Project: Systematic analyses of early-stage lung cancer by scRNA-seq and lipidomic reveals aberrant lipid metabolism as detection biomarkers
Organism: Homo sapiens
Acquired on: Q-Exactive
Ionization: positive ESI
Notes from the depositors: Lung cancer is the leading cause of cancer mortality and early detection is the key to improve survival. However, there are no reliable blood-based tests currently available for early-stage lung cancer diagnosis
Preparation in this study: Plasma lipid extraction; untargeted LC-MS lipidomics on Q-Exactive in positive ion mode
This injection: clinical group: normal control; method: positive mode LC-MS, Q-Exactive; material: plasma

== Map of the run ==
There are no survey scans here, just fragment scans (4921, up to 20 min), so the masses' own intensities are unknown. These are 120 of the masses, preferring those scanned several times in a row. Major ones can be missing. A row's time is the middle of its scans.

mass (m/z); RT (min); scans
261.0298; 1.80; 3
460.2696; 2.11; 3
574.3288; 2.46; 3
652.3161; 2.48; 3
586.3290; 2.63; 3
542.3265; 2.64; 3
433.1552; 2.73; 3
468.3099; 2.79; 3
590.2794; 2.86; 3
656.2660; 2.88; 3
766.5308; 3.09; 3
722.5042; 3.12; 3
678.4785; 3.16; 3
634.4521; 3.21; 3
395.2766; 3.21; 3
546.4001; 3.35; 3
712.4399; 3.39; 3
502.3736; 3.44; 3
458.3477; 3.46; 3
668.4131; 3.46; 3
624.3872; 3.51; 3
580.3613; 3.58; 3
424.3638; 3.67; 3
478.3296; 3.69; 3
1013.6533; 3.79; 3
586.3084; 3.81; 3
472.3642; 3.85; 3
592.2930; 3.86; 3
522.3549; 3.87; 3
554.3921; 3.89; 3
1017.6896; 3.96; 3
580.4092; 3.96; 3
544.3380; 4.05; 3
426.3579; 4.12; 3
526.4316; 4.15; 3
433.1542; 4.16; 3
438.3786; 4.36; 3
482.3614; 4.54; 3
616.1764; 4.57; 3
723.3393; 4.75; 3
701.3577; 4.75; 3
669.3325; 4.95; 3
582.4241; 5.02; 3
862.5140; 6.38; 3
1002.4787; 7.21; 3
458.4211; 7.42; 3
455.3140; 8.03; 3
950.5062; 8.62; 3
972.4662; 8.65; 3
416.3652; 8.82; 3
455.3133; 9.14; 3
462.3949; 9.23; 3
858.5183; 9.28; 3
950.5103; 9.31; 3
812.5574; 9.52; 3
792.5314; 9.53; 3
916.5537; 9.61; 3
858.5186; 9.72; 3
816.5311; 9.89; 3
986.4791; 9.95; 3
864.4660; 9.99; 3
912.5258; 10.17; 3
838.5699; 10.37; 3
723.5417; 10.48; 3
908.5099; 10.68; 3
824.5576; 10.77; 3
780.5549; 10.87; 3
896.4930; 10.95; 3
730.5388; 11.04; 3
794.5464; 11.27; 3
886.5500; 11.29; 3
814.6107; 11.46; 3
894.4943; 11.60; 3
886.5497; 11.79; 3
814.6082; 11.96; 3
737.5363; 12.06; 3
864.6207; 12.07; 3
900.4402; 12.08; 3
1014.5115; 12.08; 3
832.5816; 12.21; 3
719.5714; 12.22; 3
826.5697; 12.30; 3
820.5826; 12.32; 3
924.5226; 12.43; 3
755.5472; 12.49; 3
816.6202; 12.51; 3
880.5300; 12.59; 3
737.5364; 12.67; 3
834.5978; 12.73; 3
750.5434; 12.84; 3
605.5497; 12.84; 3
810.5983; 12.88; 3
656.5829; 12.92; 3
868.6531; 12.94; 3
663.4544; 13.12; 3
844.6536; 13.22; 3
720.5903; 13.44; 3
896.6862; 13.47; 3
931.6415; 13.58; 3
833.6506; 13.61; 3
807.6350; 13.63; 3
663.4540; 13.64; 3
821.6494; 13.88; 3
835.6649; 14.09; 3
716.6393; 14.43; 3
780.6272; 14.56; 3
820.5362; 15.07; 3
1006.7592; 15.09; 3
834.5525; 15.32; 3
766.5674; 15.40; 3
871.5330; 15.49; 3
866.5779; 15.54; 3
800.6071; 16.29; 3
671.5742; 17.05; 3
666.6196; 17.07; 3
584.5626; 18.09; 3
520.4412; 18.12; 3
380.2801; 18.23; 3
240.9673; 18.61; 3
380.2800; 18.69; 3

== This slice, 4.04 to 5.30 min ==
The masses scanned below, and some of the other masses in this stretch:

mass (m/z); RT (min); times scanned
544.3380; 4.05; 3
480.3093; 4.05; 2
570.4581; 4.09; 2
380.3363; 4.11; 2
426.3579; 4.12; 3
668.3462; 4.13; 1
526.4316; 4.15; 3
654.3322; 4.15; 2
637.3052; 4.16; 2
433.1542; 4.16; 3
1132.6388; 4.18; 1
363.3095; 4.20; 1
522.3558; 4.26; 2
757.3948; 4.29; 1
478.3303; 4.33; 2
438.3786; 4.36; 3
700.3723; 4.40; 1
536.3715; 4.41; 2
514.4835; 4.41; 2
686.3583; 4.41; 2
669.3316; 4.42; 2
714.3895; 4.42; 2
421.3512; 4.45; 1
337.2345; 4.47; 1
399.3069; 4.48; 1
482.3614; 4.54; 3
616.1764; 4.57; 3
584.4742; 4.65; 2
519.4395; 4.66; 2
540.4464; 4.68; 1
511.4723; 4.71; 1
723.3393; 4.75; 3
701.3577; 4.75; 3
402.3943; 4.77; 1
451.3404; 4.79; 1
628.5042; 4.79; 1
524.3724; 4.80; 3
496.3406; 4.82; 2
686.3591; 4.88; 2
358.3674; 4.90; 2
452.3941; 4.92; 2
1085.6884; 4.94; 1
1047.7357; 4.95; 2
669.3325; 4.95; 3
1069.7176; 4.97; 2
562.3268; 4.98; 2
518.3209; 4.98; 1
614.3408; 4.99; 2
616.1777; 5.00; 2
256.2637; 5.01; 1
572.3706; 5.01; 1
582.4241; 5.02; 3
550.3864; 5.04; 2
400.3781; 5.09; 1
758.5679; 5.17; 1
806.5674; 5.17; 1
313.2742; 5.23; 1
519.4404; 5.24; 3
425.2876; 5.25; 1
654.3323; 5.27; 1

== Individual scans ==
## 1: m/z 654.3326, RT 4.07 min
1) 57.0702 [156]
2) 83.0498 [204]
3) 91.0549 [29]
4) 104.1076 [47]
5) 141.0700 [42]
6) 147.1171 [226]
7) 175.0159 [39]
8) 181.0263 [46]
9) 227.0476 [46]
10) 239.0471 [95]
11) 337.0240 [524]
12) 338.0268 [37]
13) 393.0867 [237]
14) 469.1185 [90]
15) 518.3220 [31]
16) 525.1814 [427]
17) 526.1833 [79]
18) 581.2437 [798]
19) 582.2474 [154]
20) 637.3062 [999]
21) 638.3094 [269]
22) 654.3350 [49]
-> Best ion formula, uncertain: C33H54NO8P2+. (p = 0.79).
Ranked candidates for C33H50O8P2 [M+NH4]+: CC(C)(C)c1ccc(OP2(=O)OCC3(CO2)COP(=O)(Oc2ccc(C(C)(C)C)cc2C(C)(C)C)OC3)c(C(C)(C)C)c1: 0.51; not listed: 0.49
Annotated peaks: 57.0702 C4H9+; 83.0498 C5H7O+; 141.0700 C11H9+; 147.1171 C11H15+; 181.0263 C5H10O5P+; 227.0476 C10H12O4P+; 393.0867 C15H23O8P2+; 469.1185 C21H27O8P2+; 525.1814 C25H35O8P2+; 581.2437 C29H43O8P2+ loss of C4H11N; 637.3062 C33H51O8P2+ loss of NH3; 654.3350 C33H54NO8P2+ precursor

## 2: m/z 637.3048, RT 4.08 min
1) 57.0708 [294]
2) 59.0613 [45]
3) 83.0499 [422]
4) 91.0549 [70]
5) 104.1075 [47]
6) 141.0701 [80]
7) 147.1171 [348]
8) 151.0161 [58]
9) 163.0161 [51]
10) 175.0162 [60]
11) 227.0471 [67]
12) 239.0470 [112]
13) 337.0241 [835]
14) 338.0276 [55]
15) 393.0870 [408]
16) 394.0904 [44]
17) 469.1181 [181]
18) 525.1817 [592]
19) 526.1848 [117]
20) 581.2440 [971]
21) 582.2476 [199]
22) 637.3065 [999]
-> Best ion formula, uncertain: C33H51O8P2+. (p = 0.66).
Annotated peaks: 57.0708 C4H9+; 83.0499 C5H7O+; 91.0549 C7H7+; 141.0701 C11H9+; 147.1171 C11H15+; 151.0161 C4H8O4P+; 163.0161 C5H8O4P+; 175.0162 C6H8O4P+; 227.0471 C10H12O4P+; 393.0870 C15H23O8P2+; 469.1181 C21H27O8P2+; 525.1817 C25H35O8P2+; 581.2440 C29H43O8P2+ loss of C4H8; 637.3065 C33H51O8P2+ precursor

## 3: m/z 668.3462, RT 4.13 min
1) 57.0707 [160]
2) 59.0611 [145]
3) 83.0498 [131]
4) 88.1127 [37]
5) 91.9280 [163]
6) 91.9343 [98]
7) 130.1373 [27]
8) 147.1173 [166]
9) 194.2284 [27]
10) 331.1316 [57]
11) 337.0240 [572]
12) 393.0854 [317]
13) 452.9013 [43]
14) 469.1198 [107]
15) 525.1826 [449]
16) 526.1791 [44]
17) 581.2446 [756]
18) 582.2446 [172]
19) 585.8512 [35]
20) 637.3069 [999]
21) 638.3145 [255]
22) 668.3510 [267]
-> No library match. No confident formula. Neutral losses: CH5N to 637.3069. Fragments with one fitting formula: 147.1173 C11H15+, 59.0611 C2H7N2+, 57.0707 C4H9+.

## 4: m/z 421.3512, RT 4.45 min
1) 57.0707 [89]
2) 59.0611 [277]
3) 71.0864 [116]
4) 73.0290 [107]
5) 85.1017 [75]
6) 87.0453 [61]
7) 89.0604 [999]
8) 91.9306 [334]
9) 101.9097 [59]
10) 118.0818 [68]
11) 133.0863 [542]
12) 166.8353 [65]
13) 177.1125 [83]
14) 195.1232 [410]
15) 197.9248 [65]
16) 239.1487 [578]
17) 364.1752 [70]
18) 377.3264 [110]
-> Ion C23H49O6+, likely [M+H]+ of C23H48O6; structure open. (p = 0.93). Likely class: Organooxygen compounds.
Ranked candidates for C23H48O6 [M+H]+: 2-[2-[2-[2-(2-tridecoxyethoxy)ethoxy]ethoxy]ethoxy]ethanol, CCCCCCCCCCCCCOCCOCCOCCOCCOCCO: 0.16; CCCCCCCCCCCC(C)OCCOCCOCCOCCOCCO (in silico): 0.08; not listed: 0.76
Annotated peaks: 57.0707 C4H9+; 71.0864 C5H11+; 73.0290 C3H5O2+; 85.1017 C6H13+; 87.0453 C4H7O2+; 195.1232 C8H19O5+; 239.1487 C10H23O6+; 377.3264 C21H45O5+ loss of C2H4O

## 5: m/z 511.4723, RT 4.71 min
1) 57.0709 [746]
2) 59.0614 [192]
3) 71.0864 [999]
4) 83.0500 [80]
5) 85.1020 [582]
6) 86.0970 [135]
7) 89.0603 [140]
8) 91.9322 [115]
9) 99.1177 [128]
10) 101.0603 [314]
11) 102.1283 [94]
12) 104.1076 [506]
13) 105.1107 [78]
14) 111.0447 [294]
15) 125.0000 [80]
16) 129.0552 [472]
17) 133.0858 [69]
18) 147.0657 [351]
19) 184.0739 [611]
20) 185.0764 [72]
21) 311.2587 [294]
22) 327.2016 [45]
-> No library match. No confident formula. Fragments with one fitting formula: 104.1076 C5H14NO+, 102.1283 C6H16N+, 99.1177 C7H15+, 89.0603 C4H9O2+, 86.0970 C5H12N+, 85.1020 C6H13+, 71.0864 C5H11+, 59.0614 C2H7N2+, 57.0709 C4H9+.

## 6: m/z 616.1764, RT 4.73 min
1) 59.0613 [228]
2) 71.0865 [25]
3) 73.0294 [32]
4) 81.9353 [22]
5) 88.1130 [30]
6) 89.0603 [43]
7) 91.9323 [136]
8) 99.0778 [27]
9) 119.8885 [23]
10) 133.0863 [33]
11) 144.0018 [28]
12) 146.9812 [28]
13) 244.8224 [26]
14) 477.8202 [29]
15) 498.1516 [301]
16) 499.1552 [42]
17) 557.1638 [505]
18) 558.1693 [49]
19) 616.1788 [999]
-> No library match. No confident formula. Fragments with one fitting formula: 89.0603 C4H9O2+, 88.1130 C5H14N+, 73.0294 C3H5O2+, 59.0613 C2H7N2+.

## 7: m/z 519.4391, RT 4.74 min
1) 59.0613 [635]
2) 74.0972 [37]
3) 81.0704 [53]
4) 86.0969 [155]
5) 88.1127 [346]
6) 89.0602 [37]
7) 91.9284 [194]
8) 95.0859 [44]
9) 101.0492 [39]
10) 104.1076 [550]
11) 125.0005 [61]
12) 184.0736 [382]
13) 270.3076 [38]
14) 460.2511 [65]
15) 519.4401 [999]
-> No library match. No confident formula. Fragments with one fitting formula: 104.1076 C5H14NO+, 95.0859 C7H11+, 89.0602 C4H9O2+, 88.1127 C5H14N+, 86.0969 C5H12N+, 81.0704 C6H9+, 74.0972 C4H12N+, 59.0613 C2H7N2+.

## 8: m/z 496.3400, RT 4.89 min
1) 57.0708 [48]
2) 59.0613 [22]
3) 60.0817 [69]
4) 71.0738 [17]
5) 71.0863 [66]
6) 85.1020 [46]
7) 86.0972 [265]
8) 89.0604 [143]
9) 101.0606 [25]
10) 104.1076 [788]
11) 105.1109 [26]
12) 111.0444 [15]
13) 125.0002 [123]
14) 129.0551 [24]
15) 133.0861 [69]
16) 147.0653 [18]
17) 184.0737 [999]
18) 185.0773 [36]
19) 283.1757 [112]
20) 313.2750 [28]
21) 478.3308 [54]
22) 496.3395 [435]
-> Fragments are those of a lysophosphatidylcholine. Mass fits LPC 16:0, C24H50NO7P, as [M+H]+.
Annotated peaks: 57.0708 C4H9+; 60.0817 C3H10N+; 71.0863 C5H11+; 85.1020 C6H13+; 86.0972 C5H12N+; 104.1076 C5H14NO+; 125.0002 C2H6O4P+; 184.0737 C5H15NO4P+; 478.3308 C24H49NO6P+ loss of H2O; 496.3395 C24H51NO7P+ precursor

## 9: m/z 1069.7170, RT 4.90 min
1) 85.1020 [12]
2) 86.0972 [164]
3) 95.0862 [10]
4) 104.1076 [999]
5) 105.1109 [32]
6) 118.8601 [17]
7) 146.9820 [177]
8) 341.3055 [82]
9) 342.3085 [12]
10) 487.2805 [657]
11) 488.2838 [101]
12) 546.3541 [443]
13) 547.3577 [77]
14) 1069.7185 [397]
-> The ion is C52H108N2NaO14P2+. (p = 0.99).
Annotated peaks: 86.0972 C5H12N+; 104.1076 C5H14NO+; 1069.7185 C52H108N2NaO14P2+ precursor

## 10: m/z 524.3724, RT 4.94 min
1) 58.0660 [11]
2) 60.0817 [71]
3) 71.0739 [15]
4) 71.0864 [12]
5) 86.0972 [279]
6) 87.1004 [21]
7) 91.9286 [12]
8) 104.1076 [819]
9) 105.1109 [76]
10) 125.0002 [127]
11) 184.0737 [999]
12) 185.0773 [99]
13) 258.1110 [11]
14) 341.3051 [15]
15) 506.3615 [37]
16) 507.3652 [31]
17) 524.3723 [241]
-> LPC 18:0, C26H54NO7P, [M+H]+; lysophosphatidylcholine by its class-specific fragments.
Annotated peaks: 60.0817 C3H10N+; 86.0972 C5H12N+; 104.1076 C5H14NO+; 125.0002 C2H6O4P+; 184.0737 C5H15NO4P+; 524.3723 C26H55NO7P+ precursor

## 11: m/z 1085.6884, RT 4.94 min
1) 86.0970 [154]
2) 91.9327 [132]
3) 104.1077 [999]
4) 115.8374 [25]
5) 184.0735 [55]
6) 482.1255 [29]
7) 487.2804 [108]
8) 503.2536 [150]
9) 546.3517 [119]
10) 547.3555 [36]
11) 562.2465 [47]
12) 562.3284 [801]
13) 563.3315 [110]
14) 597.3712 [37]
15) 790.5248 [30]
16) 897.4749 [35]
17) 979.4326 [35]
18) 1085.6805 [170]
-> The ion is C52H108KN2O14P2+. Another ion of the same compound would help confirm this. (p = 0.92).
Annotated peaks: 86.0970 C5H12N+; 104.1077 C5H14NO+

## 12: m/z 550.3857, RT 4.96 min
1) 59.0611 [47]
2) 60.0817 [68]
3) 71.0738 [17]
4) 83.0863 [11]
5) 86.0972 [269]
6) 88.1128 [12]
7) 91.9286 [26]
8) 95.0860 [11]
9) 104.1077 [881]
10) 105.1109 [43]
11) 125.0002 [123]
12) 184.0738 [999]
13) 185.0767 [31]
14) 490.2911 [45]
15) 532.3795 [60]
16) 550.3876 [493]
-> Fragments are those of a lysophosphatidylcholine. Mass fits LPC 20:1, C28H56NO7P, as [M+H]+.
Annotated peaks: 60.0817 C3H10N+; 86.0972 C5H12N+; 104.1077 C5H14NO+; 125.0002 C2H6O4P+; 184.0738 C5H15NO4P+; 532.3795 C28H55NO6P+ loss of H2O; 550.3876 C28H57NO7P+ precursor

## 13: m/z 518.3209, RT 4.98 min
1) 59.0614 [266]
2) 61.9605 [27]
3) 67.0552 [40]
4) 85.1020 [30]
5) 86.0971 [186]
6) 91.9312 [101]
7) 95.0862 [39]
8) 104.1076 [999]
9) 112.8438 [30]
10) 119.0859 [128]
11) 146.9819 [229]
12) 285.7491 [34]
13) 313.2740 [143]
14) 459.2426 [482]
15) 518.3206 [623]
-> Lipid LPC 16:0 (C24H50NO7P, [M+Na]+), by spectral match.
Annotated peaks: 85.1020 C6H13+; 86.0971 C5H12N+; 95.0862 C7H11+; 104.1076 C5H14NO+; 146.9819 C2H5NaO4P+; 313.2740 C19H37O3+; 518.3206 C24H50NNaO7P+ precursor

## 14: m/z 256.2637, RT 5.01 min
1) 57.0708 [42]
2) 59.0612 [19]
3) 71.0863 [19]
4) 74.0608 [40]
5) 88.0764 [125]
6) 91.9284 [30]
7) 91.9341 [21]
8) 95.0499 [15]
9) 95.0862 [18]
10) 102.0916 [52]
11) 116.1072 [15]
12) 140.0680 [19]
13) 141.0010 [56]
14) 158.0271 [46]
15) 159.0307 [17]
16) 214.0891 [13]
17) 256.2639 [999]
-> The ion is C16H34NO+. May be an in-source fragment. (p = 0.99).
Annotated peaks: 57.0708 C4H9+; 71.0863 C5H11+; 74.0608 C3H8NO+; 88.0764 C4H10NO+; 95.0862 C7H11+; 102.0916 C5H12NO+; 116.1072 C6H14NO+; 256.2639 C16H34NO+ precursor

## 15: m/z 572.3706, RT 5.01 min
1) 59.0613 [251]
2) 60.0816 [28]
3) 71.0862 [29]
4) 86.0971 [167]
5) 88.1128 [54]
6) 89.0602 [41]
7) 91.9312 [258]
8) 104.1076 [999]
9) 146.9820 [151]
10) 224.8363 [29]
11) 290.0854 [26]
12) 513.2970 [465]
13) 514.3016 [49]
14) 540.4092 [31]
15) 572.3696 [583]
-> Elutes with scan 12, and the two masses fit one molecule, C28H56NO7P, as [M+H]+ there and [M+Na]+ here. That would make the ion C28H56NNaO7P+.
Annotated peaks: 86.0971 C5H12N+; 88.1128 C5H14N+; 104.1076 C5H14NO+; 146.9820 C2H5NaO4P+; 513.2970 C25H47NaO7P+ loss of C3H9N; 572.3696 C28H56NNaO7P+ precursor

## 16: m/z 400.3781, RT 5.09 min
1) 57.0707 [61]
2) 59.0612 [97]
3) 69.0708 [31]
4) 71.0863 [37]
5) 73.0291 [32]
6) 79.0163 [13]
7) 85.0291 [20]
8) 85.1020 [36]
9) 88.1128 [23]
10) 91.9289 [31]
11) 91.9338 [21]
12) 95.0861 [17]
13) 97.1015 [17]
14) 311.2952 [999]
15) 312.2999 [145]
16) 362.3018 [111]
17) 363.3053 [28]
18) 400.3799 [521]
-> The ion is C24H50NO3+. (p = 0.98).
Ranked candidates for C24H50NO3 [M]+: 2-hydroxyethyl-dimethyl-(2-octadecanoyloxyethyl)azanium, CCCCCCCCCCCCCCCCCC(=O)OCC[N+](C)(C)CCO: 0.42; not listed: 0.58
Annotated peaks: 57.0707 C4H9+; 311.2952 C20H39O2+ loss of C4H11NO; 400.3799 C24H50NO3+ precursor

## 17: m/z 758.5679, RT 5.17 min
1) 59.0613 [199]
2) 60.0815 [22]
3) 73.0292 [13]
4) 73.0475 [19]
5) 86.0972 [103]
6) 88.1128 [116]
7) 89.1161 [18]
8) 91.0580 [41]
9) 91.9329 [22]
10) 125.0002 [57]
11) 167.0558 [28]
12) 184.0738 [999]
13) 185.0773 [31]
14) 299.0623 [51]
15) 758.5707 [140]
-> Fragments are those of a phosphatidylcholine. Mass fits PC 34:2, C42H80NO8P, as [M+H]+.
Annotated peaks: 86.0972 C5H12N+; 88.1128 C5H14N+; 125.0002 C2H6O4P+; 184.0738 C5H15NO4P+; 758.5707 C42H81NO8P+ precursor

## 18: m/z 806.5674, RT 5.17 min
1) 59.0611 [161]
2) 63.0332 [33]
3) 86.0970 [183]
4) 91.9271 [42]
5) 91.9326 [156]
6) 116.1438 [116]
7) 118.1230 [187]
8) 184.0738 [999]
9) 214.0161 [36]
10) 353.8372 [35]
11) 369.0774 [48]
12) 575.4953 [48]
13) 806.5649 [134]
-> phosphatidylcholine; PC 38:6; C46H80NO8P; [M+H]+.
Annotated peaks: 86.0970 C5H12N+; 116.1438 C7H18N+; 118.1230 C6H16NO+; 184.0738 C5H15NO4P+; 806.5649 C46H81NO8P+ precursor

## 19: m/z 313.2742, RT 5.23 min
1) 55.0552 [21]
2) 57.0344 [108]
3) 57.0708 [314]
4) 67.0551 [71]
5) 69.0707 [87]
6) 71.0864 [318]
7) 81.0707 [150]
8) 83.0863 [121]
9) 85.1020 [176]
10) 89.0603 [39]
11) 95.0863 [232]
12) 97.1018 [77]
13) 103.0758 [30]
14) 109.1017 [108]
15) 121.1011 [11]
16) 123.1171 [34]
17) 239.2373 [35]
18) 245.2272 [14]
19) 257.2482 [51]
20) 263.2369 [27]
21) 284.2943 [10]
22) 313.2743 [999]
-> The ion is C19H37O3+. (p = 1.00). Likely class: Glycerolipids. May be an in-source fragment.
Annotated peaks: 55.0552 C4H7+; 57.0344 C3H5O+; 57.0708 C4H9+; 67.0551 C5H7+; 69.0707 C5H9+; 71.0864 C5H11+; 81.0707 C6H9+; 83.0863 C6H11+; 85.1020 C6H13+; 95.0863 C7H11+; 97.1018 C7H13+; 103.0758 C5H11O2+; 109.1017 C8H13+; 123.1171 C9H15+; 239.2373 C16H31O+ loss of C3H6O2; 245.2272 C18H29+; 257.2482 C16H33O2+ loss of C3H4O; 263.2369 C18H31O+; 313.2743 C19H37O3+ precursor

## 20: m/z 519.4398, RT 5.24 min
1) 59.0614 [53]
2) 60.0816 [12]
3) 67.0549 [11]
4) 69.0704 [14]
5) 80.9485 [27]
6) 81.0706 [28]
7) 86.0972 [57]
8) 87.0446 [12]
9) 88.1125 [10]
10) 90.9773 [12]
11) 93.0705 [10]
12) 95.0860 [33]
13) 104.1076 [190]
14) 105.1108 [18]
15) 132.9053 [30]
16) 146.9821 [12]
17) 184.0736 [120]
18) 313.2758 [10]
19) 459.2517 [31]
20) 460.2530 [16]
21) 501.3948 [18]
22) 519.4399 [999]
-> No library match. No confident formula. Fragments with one fitting formula: 104.1076 C5H14NO+, 95.0860 C7H11+, 93.0705 C7H9+, 88.1125 C5H14N+, 87.0446 C4H7O2+, 86.0972 C5H12N+, 81.0706 C6H9+, 69.0704 C5H9+, 67.0549 C5H7+, 60.0816 C3H10N+, 59.0614 C2H7N2+.

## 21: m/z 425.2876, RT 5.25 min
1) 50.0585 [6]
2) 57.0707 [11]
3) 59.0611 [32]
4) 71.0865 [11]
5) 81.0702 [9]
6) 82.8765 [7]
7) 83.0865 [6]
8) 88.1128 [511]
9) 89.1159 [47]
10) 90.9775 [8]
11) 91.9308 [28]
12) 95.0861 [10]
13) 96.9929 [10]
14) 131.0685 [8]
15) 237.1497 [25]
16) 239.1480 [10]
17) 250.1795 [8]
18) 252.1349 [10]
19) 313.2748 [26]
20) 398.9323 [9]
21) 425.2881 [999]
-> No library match. No confident formula. Fragments with one fitting formula: 88.1128 C5H14N+, 59.0611 C2H7N2+.

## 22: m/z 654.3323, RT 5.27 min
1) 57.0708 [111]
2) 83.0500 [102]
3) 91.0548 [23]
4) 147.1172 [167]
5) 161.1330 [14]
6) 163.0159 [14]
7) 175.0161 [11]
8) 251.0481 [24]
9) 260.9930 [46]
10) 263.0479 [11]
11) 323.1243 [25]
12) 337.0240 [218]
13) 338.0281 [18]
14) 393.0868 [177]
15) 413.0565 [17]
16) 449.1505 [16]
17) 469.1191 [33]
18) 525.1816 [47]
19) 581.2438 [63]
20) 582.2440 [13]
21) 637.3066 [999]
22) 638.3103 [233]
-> [M+NH4]+ of C33H50O8P2; best candidate, uncertain: CC(C)(C)c1ccc(OP2(=O)OCC3(CO2)COP(=O)(Oc2ccc(C(C)(C)C)cc2C(C)(C)C)OC3)c(C(C)(C)C)c1. (p = 0.63).
Ranked candidates for C33H50O8P2 [M+NH4]+: CC(C)(C)c1ccc(OP2(=O)OCC3(CO2)COP(=O)(Oc2ccc(C(C)(C)C)cc2C(C)(C)C)OC3)c(C(C)(C)C)c1: 0.63; not listed: 0.37
Annotated peaks: 57.0708 C4H9+; 83.0500 C5H7O+; 147.1172 C11H15+; 260.9930 C5H11O8P2+; 393.0868 C15H23O8P2+; 525.1816 C25H35O8P2+; 581.2438 C29H43O8P2+ loss of C4H11N; 637.3066 C33H51O8P2+ loss of NH3

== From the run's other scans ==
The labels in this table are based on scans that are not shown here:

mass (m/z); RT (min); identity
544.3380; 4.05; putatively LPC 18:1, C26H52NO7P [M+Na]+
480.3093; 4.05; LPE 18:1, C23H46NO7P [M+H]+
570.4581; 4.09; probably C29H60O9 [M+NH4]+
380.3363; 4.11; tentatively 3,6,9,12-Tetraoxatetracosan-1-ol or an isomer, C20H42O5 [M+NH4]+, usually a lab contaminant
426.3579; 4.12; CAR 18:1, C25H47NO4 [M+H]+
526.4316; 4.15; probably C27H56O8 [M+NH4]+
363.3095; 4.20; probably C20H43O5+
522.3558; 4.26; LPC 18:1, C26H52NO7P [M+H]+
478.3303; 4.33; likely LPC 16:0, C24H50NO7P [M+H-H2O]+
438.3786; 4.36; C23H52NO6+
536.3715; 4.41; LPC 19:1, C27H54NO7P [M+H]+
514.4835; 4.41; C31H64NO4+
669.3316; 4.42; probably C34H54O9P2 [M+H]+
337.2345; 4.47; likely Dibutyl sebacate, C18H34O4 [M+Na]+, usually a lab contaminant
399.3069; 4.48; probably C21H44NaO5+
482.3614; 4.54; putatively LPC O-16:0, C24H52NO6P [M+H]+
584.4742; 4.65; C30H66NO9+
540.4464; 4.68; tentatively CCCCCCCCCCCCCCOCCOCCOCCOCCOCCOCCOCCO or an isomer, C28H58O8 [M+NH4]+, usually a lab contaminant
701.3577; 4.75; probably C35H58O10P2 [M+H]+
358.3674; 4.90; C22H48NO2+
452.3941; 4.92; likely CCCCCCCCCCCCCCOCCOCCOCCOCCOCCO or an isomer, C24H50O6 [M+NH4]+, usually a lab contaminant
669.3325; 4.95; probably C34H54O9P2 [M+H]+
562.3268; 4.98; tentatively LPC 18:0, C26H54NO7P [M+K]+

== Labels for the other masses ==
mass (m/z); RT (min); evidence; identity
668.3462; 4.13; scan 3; unknown
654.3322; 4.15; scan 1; tentatively C33H54NO8P2+
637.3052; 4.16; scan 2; tentatively C33H51O8P2+
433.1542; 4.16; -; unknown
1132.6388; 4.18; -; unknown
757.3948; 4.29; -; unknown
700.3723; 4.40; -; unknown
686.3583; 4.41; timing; probably [M+NH4]+ of the molecule that gives 669.3316 (C34H54O9P2)
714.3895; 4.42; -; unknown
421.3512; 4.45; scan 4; probably C23H48O6 [M+H]+
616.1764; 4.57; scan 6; unknown
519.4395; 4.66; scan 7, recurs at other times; unknown (perhaps background, or a peak's tail)
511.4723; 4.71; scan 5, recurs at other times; unknown (perhaps background, or a peak's tail)
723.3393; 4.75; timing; probably [M+Na]+ of the molecule that gives 701.3577 (C35H58O10P2)
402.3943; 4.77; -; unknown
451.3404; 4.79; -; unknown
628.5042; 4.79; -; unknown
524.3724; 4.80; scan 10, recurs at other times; LPC 18:0, C26H54NO7P [M+H]+ (perhaps background, or a peak's tail)
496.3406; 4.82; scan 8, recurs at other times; LPC 16:0, C24H50NO7P [M+H]+ (perhaps background, or a peak's tail)
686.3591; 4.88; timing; probably [M+NH4]+ of the molecule that gives 669.3325 (C34H54O9P2)
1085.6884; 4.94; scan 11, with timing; probably [2M+K]+ of the molecule that gives 562.3268 (tentatively LPC 18:0)
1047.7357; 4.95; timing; probably [2M+H]+ of the molecule that gives 562.3268 (tentatively LPC 18:0)
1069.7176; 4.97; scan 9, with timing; probably [2M+Na]+ of the molecule that gives 562.3268 (tentatively LPC 18:0)
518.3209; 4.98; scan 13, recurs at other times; putatively LPC 16:0, C24H50NO7P [M+Na]+ (perhaps background, or a peak's tail)
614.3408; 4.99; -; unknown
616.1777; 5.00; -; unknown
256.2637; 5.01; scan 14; C16H34NO+
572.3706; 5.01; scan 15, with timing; probably [M+Na]+ of the molecule that gives 550.3864 (LPC 20:1)
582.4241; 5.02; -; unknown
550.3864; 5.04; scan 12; LPC 20:1, C28H56NO7P [M+H]+
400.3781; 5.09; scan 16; C24H50NO3+
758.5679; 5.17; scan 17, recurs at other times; PC 34:2, C42H80NO8P [M+H]+ (perhaps background, or a peak's tail)
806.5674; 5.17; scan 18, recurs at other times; PC 38:6, C46H80NO8P [M+H]+ (perhaps background, or a peak's tail)
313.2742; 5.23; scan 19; C19H37O3+
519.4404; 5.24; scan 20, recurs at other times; unknown (perhaps background, or a peak's tail)
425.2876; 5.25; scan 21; unknown
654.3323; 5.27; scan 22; tentatively CC(C)(C)c1ccc(OP2(=O)OCC3(CO2)COP(=O)(Oc2ccc(C(C)(C)C)cc2C(C)(C)C)OC3)c(C(C)(C)C)c1, C33H50O8P2 [M+NH4]+, usually a lab contaminant

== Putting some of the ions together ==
- At 4.42 min, 2 masses probably come from one molecule, C34H54O9P2: 669.3316 [M+H]+ and 686.3583 [M+NH4]+.
- At 4.75 min, 2 masses probably come from one molecule, C35H58O10P2: 701.3577 [M+H]+ and 723.3393 [M+Na]+.
- At 4.95 min, 2 masses probably come from one molecule, C34H54O9P2: 669.3325 [M+H]+ and 686.3591 [M+NH4]+.
- At 4.98 min, 4 masses probably come from one molecule, tentatively LPC 18:0 (C26H54NO7P): 562.3268 [M+K]+, 1047.7357 [2M+H]+, 1069.7176 [2M+Na]+ and 1085.6884 [2M+K]+.
- At 5.04 min, 2 masses probably come from one molecule, LPC 20:1 (C28H56NO7P): 550.3864 [M+H]+ and 572.3706 [M+Na]+.